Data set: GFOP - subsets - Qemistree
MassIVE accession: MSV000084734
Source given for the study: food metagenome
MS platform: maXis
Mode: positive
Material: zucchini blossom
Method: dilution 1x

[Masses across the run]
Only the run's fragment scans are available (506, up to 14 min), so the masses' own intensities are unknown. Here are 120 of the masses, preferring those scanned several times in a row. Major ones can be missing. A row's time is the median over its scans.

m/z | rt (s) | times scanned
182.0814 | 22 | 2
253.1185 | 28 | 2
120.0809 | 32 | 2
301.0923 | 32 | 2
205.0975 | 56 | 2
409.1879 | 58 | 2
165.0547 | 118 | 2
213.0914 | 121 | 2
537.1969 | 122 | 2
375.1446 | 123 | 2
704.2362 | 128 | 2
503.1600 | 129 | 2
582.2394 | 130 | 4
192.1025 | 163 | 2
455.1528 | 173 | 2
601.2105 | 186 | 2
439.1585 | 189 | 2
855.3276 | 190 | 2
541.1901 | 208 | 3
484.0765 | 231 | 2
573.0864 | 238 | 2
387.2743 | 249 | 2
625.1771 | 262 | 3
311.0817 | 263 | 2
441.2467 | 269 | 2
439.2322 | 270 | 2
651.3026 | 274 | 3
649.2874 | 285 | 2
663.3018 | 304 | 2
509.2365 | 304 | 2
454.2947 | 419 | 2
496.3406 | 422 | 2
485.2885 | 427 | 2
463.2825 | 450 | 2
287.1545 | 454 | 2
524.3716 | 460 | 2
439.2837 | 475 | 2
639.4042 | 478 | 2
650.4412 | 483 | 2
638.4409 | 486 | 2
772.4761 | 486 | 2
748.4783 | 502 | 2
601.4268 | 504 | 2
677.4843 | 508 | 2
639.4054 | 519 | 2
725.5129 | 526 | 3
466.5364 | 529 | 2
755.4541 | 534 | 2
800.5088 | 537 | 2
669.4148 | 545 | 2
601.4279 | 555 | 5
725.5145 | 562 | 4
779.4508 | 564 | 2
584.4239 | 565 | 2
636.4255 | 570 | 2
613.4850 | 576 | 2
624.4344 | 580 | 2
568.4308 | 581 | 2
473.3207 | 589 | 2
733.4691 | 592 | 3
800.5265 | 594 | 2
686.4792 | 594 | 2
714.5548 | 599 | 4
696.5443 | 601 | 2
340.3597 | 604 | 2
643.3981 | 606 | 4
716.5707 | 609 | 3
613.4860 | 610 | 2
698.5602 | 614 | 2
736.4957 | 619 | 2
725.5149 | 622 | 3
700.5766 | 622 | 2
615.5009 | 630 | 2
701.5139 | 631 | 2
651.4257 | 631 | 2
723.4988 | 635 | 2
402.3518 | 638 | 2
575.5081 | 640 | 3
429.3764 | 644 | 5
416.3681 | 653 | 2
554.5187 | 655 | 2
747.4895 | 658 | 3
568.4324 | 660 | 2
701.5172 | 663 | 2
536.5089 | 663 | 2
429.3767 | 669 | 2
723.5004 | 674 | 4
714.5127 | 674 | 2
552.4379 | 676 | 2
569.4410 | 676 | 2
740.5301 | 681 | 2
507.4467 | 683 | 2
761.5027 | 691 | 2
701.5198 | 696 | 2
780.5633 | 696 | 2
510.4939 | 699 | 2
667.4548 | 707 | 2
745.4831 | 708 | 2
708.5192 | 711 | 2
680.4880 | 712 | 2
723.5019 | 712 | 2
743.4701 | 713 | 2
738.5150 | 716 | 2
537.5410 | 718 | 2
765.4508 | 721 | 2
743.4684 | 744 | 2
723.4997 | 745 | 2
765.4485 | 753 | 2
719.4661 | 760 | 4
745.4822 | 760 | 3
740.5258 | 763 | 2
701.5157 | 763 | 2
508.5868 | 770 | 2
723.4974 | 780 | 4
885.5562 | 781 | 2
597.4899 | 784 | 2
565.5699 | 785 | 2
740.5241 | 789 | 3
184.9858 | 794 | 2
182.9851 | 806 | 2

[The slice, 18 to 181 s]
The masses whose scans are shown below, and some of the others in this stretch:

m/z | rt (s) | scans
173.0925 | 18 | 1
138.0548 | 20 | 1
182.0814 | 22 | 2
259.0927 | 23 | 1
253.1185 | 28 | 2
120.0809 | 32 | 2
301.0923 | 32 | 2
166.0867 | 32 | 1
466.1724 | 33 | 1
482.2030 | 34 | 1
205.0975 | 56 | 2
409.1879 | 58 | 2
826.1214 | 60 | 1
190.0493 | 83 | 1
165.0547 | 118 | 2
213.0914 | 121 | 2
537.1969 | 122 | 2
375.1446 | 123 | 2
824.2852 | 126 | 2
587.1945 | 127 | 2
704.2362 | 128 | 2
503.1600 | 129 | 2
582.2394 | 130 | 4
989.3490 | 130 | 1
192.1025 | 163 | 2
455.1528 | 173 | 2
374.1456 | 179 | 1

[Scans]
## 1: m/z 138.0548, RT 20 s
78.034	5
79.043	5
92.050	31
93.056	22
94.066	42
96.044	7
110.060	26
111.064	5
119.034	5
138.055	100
Ion formula C7H8NO2+; adduct and structure open. Likely class: Pyridines and derivatives.
Assigned peaks: 138.055 C7H8NO2+ precursor | 110.060 C6H8NO+ loss of CO | 96.044 C5H6NO+ loss of C2H2O | 94.066 C6H8N+ loss of CO2 | 92.050 C6H6N+ loss of CH2O2 | 78.034 C5H4N+ loss of C2H4O2

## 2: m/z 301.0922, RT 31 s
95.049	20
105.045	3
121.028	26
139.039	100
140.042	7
Ion C13H17O8+, likely [M+H]+ of C13H16O8; structure open. Likely class: Organooxygen compounds.
Possible structures for C13H16O8 [M+H]+ (probability): Benzoic acid + 1O, O-Hex, O=C(O)c1ccc(OC2OC(CO)C(O)C(O)C2O)cc1 (10%) | 1-(4-Hydroxybenzoyl)glucose, O=C(OC1OC(CO)C(O)C(O)C1O)c1ccc(O)cc1 (9%) | none of these (81%)
Assigned peaks: 139.039 C7H7O3+ | 121.028 C7H5O2+ | 95.049 C6H7O+

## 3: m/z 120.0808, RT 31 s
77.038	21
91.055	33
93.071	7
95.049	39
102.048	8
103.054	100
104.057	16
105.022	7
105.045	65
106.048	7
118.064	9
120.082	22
Ion formula C8H10N+; adduct and structure open. Possibly formed in the source.
Assigned peaks: 120.082 C8H10N+ precursor | 103.054 C8H7+ loss of NH3 | 93.071 C7H9+ loss of HCN | 91.055 C7H7+ loss of CH3N | 77.038 C6H5+ loss of C2H5N

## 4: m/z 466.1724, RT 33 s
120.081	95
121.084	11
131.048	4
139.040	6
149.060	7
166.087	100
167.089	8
Fragments with one fitting formula: 139.040 C7H7O3+, 120.081 C8H10N+. Commonly read as 120.081 (phenylalanine immonium), though other structures fit. Formula: undetermined. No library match.

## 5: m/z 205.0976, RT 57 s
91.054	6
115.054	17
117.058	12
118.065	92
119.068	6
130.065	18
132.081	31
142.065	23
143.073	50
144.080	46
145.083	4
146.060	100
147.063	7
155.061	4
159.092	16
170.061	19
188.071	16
Neutral formula C11H12N2O2 ([M+H]+); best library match Tryptophan, SMILES NC(Cc1c[nH]c2ccccc12)C(=O)O.
Assigned peaks: 188.071 C11H10NO2+ loss of NH3 | 170.061 C11H8NO+ loss of H2O + NH3 | 159.092 C10H11N2+ tryptophan immonium | 146.060 C9H8NO+ loss of C2H5NO | 144.080 C10H10N+ loss of CH3NO2 | 143.073 C10H9N+• | 142.065 C10H8N+ loss of CH5NO2 | 132.081 C9H10N+ (*Cc1c[nH]c2ccccc12) | 130.065 C9H8N+ indolylmethyl (quinolinium) | 118.065 C8H8N+ (*c1c[nH]c2ccccc12) | 115.054 C9H7+ loss of C2H6N2O2 | 91.054 C7H7+

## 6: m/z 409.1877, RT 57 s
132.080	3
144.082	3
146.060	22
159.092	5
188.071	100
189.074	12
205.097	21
Appears at about the same time as scan 5, and together they fit one molecule, C11H12N2O2, as [M+H]+ there and [2M+H]+ here. So this ion is probably C22H25N4O4+.
Assigned peaks: 205.097 C11H13N2O2+ | 188.071 C11H10NO2+ | 159.092 C10H11N2+ | 146.060 C9H8NO+

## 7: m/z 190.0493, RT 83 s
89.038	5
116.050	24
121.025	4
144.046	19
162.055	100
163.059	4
[M+H]+ of C10H7NO3, probably Kynurenic acid, O=C(O)c1cc(=O)c2ccccc2[nH]1. Likely class: Quinolines and derivatives.
Possible structures for C10H7NO3 [M+H]+ (probability): Kynurenic acid, O=C(O)c1cc(=O)c2ccccc2[nH]1 (79%) | 8-hydroxy-2-quinolinecarboxylic acid, O=C(O)c1ccc2cccc(O)c2n1 (5%) | none of these (16%)
Assigned peaks: 162.055 C9H8NO2+ loss of CO | 116.050 C8H6N+ loss of C2H2O3 | 89.038 C7H5+

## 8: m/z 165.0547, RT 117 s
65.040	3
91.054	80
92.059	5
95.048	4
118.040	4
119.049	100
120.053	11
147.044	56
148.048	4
Ion formula C9H9O3+; adduct and structure open.
Assigned peaks: 147.044 C9H7O2+ loss of H2O | 119.049 C8H7O+ loss of CH2O2 | 91.054 C7H7+ loss of C2H2O3

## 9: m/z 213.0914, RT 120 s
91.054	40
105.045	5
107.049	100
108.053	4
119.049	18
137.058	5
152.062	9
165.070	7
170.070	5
Ion formula C14H13O2+; adduct and structure open.
Assigned peaks: 165.070 C13H9+ loss of CH4O2 | 119.049 C8H7O+ loss of C6H6O | 107.049 C7H7O+ | 91.054 C7H7+

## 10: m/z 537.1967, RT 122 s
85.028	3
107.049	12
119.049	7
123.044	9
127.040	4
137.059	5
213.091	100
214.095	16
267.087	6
Best ion formula, uncertain: C26H33O12+.
Assigned peaks: 267.087 C13H15O6+ | 213.091 C14H13O2+ | 137.059 C8H9O2+ | 127.040 C6H7O3+ | 123.044 C7H7O2+ | 119.049 C8H7O+ | 107.049 C7H7O+

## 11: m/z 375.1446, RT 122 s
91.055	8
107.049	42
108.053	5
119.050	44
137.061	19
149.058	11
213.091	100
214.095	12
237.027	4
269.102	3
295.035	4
Ion formula C20H23O7+; adduct and structure open.
Assigned peaks: 213.091 C14H13O2+ | 137.061 C8H9O2+ | 119.050 C8H7O+ | 107.049 C7H7O+

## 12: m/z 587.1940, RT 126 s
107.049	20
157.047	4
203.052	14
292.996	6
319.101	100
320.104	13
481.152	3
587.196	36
Ion C24H36NaO15+, likely [M+Na]+ of C24H36O15; structure open. Likely class: Fatty Acyls.
Possible structures for C24H36O15 [M+Na]+ (probability): CC(C)(OC1OC(CO)C(O)C(O)C1O)C(O)C(=O)OCc1ccc(OC2OC(CO)C(O)C(O)C2O)cc1 (45%) | CC(C)(O)C(OC1OC(CO)C(O)C(O)C1O)C(=O)OCc1ccc(OC2OC(CO)C(O)C(O)C2O)cc1 (in silico) (3%) | none of these (52%)
Assigned peaks: 587.196 C24H36NaO15+ precursor | 319.101 C11H20NaO9+ | 203.052 C6H12NaO6+ | 107.049 C7H7O+

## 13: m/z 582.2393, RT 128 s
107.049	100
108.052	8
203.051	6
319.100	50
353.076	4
Elutes with scan 12, and together they fit one molecule, C24H36O15, as [M+Na]+ there and [M+NH4]+ here. That would make the ion C24H40NO15+.
Assigned peaks: 319.100 C23H13NO+• | 107.049 C7H7O+

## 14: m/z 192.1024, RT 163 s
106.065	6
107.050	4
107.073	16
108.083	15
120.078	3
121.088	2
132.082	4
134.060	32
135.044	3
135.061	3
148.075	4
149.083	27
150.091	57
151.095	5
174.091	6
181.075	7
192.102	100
Ion formula C11H14NO2+; adduct and structure open. Likely class: Pyridines and derivatives.
Assigned peaks: 192.102 C11H14NO2+ precursor | 174.091 C11H12NO+ loss of H2O | 150.091 C9H12NO+ loss of C2H2O | 149.083 C9H11NO+• | 148.075 C9H10NO+ loss of C2H4O | 135.044 C8H7O2+ loss of C3H7N | 134.060 C8H8NO+ loss of C3H6O | 132.082 C9H10N+ loss of C2H4O2 | 107.073 C7H9N+• | 106.065 C7H8N+ loss of C4H6O2

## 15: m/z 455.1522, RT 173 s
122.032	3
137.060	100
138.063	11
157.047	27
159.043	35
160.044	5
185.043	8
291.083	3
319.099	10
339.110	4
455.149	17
Ion C19H28NaO11+, likely [M+Na]+ of C19H28O11; structure open.
Assigned peaks: 455.149 C19H28NaO11+ precursor | 319.099 C11H20NaO9+ | 185.043 C6H10NaO5+ | 159.043 C8H8NaO2+ | 157.047 C5H10NaO4+ | 137.060 C8H9O2+

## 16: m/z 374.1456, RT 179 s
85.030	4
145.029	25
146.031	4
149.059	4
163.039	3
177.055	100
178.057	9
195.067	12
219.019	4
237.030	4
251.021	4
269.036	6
Tentatively COc1cc(C=CC(=O)O)ccc1OC1OC(CO)C(O)C(O)C1O or a related isomer (C16H20O9, [M+NH4]+). Likely class: Organooxygen compounds.
Possible structures for C16H20O9 [M+NH4]+ (probability): COc1cc(C=CC(=O)O)ccc1OC1OC(CO)C(O)C(O)C1O (35%) | Feruloyl Hexoside, COc1cc(C=CC(=O)OC2OC(CO)C(O)C(O)C2O)ccc1O (12%) | none of these (53%)
Assigned peaks: 195.067 C13H9NO+• | 177.055 C10H9O3+ | 149.059 C9H9O2+ | 145.029 C9H5O2+

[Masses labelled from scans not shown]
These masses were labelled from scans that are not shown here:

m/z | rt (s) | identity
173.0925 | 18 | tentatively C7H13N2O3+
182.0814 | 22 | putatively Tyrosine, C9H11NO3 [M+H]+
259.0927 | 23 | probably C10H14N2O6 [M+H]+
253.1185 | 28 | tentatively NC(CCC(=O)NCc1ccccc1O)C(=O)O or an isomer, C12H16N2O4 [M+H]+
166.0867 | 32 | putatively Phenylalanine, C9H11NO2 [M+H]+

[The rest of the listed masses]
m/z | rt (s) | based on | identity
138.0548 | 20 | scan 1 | C7H8NO2+
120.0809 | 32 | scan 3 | C8H10N+
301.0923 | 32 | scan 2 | probably C13H16O8 [M+H]+
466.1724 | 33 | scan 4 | no label
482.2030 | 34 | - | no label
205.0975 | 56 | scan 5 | putatively Tryptophan, C11H12N2O2 [M+H]+
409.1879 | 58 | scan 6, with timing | probably [2M+H]+ of the molecule that gives 205.0975 (putatively Tryptophan)
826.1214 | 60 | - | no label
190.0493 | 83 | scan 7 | likely Kynurenic acid, C10H7NO3 [M+H]+
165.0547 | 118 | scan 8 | C9H9O3+
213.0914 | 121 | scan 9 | C14H13O2+
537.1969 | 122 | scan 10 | tentatively C26H33O12+
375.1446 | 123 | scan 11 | C20H23O7+
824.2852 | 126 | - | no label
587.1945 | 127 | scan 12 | probably C24H36O15 [M+Na]+
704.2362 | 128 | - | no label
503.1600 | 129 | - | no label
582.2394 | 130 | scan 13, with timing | probably [M+NH4]+ of the molecule that gives 587.1945 (C24H36O15)
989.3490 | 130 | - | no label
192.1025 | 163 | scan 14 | C11H14NO2+
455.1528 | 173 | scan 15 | probably C19H28O11 [M+Na]+
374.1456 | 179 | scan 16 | tentatively COc1cc(C=CC(=O)O)ccc1OC1OC(CO)C(O)C(O)C1O or an isomer, C16H20O9 [M+NH4]+

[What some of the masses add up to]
- At 56 s, 2 masses probably come from one molecule, putatively Tryptophan (C11H12N2O2): 205.0975 [M+H]+ and 409.1879 [2M+H]+.
- At 127 s, 2 masses probably come from one molecule, C24H36O15: 587.1945 [M+Na]+ and 582.2394 [M+NH4]+.